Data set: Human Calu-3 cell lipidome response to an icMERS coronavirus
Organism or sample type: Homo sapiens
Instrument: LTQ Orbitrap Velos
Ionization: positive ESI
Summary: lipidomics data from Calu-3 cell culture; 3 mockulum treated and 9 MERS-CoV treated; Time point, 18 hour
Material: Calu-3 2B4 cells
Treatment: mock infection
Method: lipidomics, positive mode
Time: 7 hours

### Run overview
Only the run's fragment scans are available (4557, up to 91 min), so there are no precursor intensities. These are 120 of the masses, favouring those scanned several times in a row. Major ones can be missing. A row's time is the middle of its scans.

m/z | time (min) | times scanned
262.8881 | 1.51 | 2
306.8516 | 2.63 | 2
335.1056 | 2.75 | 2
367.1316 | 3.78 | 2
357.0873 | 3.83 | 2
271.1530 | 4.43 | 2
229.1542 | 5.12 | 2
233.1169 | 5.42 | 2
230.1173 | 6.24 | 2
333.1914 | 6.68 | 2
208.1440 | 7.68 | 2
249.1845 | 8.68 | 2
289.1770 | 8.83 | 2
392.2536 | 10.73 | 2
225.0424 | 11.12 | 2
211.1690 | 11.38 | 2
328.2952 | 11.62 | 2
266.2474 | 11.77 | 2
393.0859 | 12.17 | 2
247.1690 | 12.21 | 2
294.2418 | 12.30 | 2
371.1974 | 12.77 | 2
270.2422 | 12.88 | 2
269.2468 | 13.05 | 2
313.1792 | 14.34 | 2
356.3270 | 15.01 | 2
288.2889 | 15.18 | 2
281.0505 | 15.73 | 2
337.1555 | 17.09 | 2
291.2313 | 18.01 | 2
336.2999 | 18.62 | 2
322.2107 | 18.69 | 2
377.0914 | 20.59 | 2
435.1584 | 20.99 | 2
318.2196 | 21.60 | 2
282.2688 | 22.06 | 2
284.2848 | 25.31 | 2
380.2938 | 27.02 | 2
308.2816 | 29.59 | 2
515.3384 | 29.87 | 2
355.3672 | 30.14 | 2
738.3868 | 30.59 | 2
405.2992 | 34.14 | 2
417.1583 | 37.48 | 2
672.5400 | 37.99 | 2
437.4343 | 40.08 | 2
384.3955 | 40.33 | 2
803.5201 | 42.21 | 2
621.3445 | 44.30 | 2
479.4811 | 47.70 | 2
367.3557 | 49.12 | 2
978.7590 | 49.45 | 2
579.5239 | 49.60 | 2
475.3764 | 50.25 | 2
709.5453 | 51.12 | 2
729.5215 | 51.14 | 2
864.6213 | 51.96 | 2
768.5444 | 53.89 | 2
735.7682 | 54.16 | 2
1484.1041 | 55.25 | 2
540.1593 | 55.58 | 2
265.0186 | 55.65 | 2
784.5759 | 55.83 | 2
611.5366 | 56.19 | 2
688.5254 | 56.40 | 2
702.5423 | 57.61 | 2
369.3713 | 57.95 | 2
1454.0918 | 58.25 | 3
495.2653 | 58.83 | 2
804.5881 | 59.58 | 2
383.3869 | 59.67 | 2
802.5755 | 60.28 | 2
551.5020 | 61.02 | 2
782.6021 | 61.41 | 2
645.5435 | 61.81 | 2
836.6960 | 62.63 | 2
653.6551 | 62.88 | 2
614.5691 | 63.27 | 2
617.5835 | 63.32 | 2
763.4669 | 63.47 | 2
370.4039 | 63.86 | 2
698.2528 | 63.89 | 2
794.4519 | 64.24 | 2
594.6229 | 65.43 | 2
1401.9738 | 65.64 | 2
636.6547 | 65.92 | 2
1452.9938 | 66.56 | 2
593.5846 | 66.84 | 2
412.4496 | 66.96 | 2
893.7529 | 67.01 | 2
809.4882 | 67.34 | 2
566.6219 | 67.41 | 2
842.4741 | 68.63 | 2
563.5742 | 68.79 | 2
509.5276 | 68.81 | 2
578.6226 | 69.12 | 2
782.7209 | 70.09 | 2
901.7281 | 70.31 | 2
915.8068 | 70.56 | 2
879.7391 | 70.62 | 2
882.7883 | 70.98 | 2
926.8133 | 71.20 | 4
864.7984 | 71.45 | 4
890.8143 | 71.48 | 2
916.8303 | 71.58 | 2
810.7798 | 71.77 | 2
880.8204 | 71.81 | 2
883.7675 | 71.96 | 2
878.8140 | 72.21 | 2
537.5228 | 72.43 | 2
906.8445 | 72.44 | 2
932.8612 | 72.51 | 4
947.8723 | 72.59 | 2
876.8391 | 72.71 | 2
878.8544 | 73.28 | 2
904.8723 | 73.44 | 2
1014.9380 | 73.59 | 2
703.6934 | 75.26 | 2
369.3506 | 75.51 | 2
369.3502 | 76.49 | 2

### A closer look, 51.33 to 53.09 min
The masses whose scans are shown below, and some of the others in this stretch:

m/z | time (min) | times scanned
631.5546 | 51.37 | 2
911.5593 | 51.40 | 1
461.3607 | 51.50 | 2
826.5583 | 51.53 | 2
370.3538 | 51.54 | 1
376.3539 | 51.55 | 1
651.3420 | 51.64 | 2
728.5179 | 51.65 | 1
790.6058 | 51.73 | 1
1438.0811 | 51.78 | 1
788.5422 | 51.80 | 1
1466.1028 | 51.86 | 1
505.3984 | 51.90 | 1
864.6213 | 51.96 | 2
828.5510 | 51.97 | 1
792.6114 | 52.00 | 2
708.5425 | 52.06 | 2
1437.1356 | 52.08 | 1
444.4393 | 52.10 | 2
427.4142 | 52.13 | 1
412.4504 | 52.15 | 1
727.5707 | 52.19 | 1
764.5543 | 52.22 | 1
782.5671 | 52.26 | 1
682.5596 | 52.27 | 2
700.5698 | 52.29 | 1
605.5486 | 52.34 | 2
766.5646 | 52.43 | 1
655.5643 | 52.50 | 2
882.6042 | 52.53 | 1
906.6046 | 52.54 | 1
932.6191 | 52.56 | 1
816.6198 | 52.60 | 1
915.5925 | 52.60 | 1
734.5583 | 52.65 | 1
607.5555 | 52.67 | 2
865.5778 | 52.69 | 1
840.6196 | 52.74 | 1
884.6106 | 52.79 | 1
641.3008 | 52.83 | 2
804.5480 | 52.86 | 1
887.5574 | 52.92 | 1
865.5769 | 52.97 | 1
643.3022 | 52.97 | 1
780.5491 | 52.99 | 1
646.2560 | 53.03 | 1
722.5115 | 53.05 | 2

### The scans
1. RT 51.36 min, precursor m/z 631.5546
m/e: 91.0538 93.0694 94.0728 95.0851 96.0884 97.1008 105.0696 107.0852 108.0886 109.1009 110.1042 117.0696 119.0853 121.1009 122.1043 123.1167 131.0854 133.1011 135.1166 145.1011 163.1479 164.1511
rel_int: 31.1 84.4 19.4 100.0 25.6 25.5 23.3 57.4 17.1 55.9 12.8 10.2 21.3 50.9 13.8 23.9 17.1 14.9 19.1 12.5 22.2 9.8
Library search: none. Candidate ion formulas, none certain: C43H71N2O+ 0.39. Fragments with one fitting formula: 163.1479 C12H19+, 145.1011 C11H13+, 135.1166 C10H15+, 133.1011 C10H13+, 131.0854 C10H11+, 123.1167 C9H15+, 121.1009 C9H13+, 119.0853 C9H11+, 117.0696 C9H9+, 109.1009 C8H13+, 107.0852 C8H11+, 105.0696 C8H9+, 97.1008 C7H13+, 95.0851 C7H11+, 93.0694 C7H9+, 91.0538 C7H7+.

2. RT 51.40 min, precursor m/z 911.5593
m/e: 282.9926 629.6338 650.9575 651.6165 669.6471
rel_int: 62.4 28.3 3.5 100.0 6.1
The ion is C47H85NaO13P+. This scan alone may not settle the call.

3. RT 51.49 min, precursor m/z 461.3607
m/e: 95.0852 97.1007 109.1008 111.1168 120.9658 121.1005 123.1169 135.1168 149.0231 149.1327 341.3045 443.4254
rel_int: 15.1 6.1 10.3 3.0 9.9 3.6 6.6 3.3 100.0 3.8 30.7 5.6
C29H49O4+; most likely C29H48O4 as [M+H]+. No structure assigned. Confidence 0.86. Class: Benzene and substituted derivatives.
Assigned peaks:
- 95.0852: C7H11+
- 97.1007: C7H13+
- 109.1008: C8H13+
- 123.1169: C9H15+
- 149.0231: C8H5O3+
- 341.3045: C21H41O3+
Chance of each structure for C29H48O4 [M+H]+:
- 1-O-decyl 2-O-undecyl benzene-1,2-dicarboxylate, CCCCCCCCCCCOC(=O)c1ccccc1C(=O)OCCCCCCCCCC (0.19)
- 2-henicosoxycarbonylbenzoic acid, CCCCCCCCCCCCCCCCCCCCCOC(=O)c1ccccc1C(=O)O (0.07)
- 1-O-decyl 2-O-(9-methyldecyl) benzene-1,2-dicarboxylate, CCCCCCCCCCOC(=O)c1ccccc1C(=O)OCCCCCCCCC(C)C (0.03)
- something else (0.71)

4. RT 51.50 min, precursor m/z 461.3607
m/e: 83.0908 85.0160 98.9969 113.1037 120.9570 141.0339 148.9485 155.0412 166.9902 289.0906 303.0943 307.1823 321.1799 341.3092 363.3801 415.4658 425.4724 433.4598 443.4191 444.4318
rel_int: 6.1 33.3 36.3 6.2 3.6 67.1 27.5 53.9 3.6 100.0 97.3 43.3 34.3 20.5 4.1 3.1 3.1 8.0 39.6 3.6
The ion is C29H49O4+. This scan alone may not settle the call. Some main peaks are unassigned, so the spectrum may be mixed.

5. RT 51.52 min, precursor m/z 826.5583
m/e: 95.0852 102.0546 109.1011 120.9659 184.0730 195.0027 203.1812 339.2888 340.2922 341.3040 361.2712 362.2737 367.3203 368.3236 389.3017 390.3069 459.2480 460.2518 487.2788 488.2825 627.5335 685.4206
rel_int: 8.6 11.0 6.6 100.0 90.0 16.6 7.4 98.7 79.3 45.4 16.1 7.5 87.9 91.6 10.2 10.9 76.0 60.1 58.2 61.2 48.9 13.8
The ion is C45H81NO10P+. This scan alone may not settle the call.

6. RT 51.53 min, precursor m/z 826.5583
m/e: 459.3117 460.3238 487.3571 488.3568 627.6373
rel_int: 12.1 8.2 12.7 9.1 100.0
The ion is C45H81NO10P+. This scan alone may not settle the call.

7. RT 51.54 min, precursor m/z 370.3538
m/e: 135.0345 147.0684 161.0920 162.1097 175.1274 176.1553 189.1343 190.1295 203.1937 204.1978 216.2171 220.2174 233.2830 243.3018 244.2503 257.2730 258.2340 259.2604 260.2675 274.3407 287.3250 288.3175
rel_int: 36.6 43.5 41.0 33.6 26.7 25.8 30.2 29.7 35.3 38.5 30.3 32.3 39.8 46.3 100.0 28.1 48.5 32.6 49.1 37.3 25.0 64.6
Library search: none. No formula scored well. Fragments with one fitting formula: 161.0920 C6H13N2O3+.

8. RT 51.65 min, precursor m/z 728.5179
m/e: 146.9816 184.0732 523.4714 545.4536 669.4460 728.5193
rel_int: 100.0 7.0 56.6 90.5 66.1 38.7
C38H76NNaO8P+; most likely C38H76NO8P as [M+Na]+. No structure assigned. Confidence 0.90. Class: Glycerophospholipids.
Assigned peaks:
- 146.9816: C2H5NaO4P+
- 523.4714: C33H63O4+
- 669.4460: C35H67NaO8P+ loss of C3H9N
- 728.5193: precursor

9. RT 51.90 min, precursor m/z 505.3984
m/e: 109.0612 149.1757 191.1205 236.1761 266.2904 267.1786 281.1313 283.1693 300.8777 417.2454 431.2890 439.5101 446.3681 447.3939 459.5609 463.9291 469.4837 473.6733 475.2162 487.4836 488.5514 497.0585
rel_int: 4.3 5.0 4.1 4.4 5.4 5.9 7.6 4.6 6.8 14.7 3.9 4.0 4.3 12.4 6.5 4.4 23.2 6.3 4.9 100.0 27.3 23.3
Ion formula probably C30H53N2O4+. This scan alone may not settle the call. Some main peaks are unassigned, so the spectrum may be mixed.

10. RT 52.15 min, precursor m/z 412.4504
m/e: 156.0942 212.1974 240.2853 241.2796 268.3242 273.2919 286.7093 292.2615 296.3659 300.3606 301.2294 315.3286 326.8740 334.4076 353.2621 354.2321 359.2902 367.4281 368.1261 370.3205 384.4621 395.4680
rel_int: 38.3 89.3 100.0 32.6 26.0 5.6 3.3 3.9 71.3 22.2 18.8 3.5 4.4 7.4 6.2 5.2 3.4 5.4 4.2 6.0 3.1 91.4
The ion is C27H58NO+. This scan alone may not settle the call. Some main peaks are unassigned, so the spectrum may be mixed.

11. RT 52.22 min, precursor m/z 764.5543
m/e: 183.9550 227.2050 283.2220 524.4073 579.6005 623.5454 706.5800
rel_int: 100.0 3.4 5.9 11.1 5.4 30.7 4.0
A weak lead: PC O-36:6, C44H78NO7P, [M+H]+. This scan alone may not settle the call. Confidence 0.67.

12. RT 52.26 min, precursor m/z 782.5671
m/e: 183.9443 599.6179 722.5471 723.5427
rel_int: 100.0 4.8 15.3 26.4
Ion formula probably C44H81NO8P+. Some main peaks are unassigned, so the spectrum may be mixed.

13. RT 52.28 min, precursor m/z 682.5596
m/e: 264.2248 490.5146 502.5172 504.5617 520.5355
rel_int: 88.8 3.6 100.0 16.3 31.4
Likely inorganic or metal-containing ion. Confidence 0.80.

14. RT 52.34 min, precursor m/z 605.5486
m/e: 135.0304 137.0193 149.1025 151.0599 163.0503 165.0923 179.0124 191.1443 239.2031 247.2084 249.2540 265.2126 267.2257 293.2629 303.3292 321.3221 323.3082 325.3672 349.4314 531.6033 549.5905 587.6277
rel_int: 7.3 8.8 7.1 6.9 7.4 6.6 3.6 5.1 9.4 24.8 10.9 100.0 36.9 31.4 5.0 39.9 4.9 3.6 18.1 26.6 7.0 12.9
The ion is C39H73O4+. This scan alone may not settle the call. Some main peaks are unassigned, so the spectrum may be mixed.

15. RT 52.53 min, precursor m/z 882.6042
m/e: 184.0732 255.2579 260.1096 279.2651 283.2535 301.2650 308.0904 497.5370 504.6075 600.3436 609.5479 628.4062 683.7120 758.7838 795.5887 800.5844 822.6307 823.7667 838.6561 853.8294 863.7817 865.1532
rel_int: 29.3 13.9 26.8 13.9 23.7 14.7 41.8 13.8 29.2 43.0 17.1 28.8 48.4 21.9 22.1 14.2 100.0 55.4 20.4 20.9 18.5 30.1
Ion formula probably C45H89NO13P+.

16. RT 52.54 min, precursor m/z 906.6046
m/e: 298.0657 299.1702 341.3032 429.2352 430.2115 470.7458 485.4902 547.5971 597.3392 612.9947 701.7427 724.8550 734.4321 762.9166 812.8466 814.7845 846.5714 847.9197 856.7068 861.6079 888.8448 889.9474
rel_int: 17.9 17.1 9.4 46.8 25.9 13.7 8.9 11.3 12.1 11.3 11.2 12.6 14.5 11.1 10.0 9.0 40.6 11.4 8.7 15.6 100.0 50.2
Ion formula probably C47H89NO13P+. Some main peaks are unassigned, so the spectrum may be mixed.

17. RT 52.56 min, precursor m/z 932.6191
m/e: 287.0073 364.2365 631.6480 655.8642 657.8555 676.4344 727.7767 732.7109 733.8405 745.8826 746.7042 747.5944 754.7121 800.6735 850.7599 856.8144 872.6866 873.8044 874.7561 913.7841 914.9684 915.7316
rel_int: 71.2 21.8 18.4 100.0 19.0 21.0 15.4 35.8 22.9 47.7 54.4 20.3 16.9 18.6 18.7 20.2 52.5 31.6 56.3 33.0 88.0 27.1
Ion formula probably C49H91NO13P+. This scan alone may not settle the call. Some main peaks are unassigned, so the spectrum may be mixed.

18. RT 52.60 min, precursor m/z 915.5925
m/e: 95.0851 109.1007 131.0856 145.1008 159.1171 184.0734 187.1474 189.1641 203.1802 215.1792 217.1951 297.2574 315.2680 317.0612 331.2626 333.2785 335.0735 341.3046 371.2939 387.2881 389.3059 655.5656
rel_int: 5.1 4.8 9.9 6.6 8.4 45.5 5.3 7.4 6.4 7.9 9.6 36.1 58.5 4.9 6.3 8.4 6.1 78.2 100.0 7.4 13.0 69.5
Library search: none. No formula scored well. Fragments with one fitting formula: 159.1171 C12H15+, 145.1008 C11H13+, 131.0856 C10H11+, 95.0851 C7H11+.

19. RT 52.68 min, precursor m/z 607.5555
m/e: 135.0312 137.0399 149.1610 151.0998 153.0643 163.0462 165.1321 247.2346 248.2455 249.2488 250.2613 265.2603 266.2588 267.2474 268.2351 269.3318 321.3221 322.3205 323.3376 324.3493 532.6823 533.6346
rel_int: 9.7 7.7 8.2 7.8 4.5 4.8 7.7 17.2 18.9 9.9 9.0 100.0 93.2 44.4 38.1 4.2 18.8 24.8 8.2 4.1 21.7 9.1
Ion formula probably C39H73O4+. The selected precursor is its M+2 isotope peak.

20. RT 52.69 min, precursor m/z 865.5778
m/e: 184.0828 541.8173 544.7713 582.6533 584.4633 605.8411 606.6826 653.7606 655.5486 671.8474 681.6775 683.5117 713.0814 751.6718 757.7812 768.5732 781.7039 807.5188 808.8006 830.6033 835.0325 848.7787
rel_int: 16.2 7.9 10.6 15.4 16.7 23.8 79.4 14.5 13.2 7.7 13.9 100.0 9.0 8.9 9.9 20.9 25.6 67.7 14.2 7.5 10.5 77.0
Ion formula probably C45H86O13P+. This ion alone may not settle the call. Some main peaks are unassigned, so the spectrum may be mixed.

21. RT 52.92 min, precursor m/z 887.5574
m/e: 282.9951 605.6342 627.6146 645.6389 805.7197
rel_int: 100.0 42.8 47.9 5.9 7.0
Ion formula probably C45H85NaO13P+. This scan alone may not settle the call.

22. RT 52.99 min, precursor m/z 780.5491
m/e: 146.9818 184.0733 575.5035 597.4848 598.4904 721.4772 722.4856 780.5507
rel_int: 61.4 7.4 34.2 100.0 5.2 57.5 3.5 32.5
C42H80NNaO8P+; most likely C42H80NO8P as [M+Na]+. No structure assigned. Confidence 0.83. Class: Glycerophospholipids.
Assigned peaks:
- 146.9818: C2H5NaO4P+
- 575.5035: C37H67O4+
- 721.4772: C39H71NaO8P+ loss of C3H9N
- 780.5507: precursor

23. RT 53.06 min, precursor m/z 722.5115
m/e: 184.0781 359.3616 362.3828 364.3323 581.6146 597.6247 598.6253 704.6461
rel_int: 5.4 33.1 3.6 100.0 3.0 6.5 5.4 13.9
The ion is C41H73NO7P+. Confidence 0.98. Class: Glycerophospholipids. This scan alone may not settle the call.

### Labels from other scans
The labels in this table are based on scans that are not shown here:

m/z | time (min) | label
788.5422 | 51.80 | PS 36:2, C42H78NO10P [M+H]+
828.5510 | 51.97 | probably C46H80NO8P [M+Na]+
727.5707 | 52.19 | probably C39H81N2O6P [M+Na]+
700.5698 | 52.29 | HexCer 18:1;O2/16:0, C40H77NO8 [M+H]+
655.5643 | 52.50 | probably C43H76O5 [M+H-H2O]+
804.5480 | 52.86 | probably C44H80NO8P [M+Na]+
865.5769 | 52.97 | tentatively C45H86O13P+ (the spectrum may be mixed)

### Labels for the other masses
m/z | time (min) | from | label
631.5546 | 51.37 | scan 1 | no label
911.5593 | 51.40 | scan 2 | probably C47H85NaO13P+
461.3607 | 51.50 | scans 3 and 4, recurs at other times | probably C29H48O4 [M+H]+ (perhaps background, or a peak's tail)
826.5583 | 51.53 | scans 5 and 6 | probably C45H81NO10P+
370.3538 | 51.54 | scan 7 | no label
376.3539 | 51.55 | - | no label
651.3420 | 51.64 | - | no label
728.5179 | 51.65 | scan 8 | probably C38H76NO8P [M+Na]+
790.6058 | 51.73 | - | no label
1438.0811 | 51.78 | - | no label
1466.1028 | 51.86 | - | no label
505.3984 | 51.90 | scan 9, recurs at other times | tentatively C30H53N2O4+ (the spectrum may be mixed) (perhaps background, or a peak's tail)
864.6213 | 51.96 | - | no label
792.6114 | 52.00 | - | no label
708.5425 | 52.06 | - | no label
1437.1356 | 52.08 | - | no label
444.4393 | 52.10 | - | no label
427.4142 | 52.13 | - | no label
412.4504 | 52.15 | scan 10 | probably C27H58NO+ (the spectrum may be mixed)
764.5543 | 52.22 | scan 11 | tentatively PC O-36:6, C44H78NO7P [M+H]+
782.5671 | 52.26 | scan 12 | tentatively C44H81NO8P+ (the spectrum may be mixed)
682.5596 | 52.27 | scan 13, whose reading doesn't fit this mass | no label
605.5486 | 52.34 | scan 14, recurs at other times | probably C39H73O4+ (the spectrum may be mixed) (perhaps background, or a peak's tail)
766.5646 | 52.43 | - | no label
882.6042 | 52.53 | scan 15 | tentatively C45H89NO13P+
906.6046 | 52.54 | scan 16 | tentatively C47H89NO13P+ (the spectrum may be mixed)
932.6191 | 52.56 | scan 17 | tentatively C49H91NO13P+ (the spectrum may be mixed)
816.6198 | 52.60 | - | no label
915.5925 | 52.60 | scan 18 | no label
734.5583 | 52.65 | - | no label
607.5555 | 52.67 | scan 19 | perhaps an isotope peak of C39H73O4+
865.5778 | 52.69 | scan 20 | tentatively C45H86O13P+ (the spectrum may be mixed)
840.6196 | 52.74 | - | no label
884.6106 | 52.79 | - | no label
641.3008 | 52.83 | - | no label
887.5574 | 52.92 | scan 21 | tentatively C45H85NaO13P+
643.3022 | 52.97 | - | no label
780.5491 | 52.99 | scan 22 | probably C42H80NO8P [M+Na]+
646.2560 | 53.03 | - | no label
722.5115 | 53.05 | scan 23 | probably C41H73NO7P+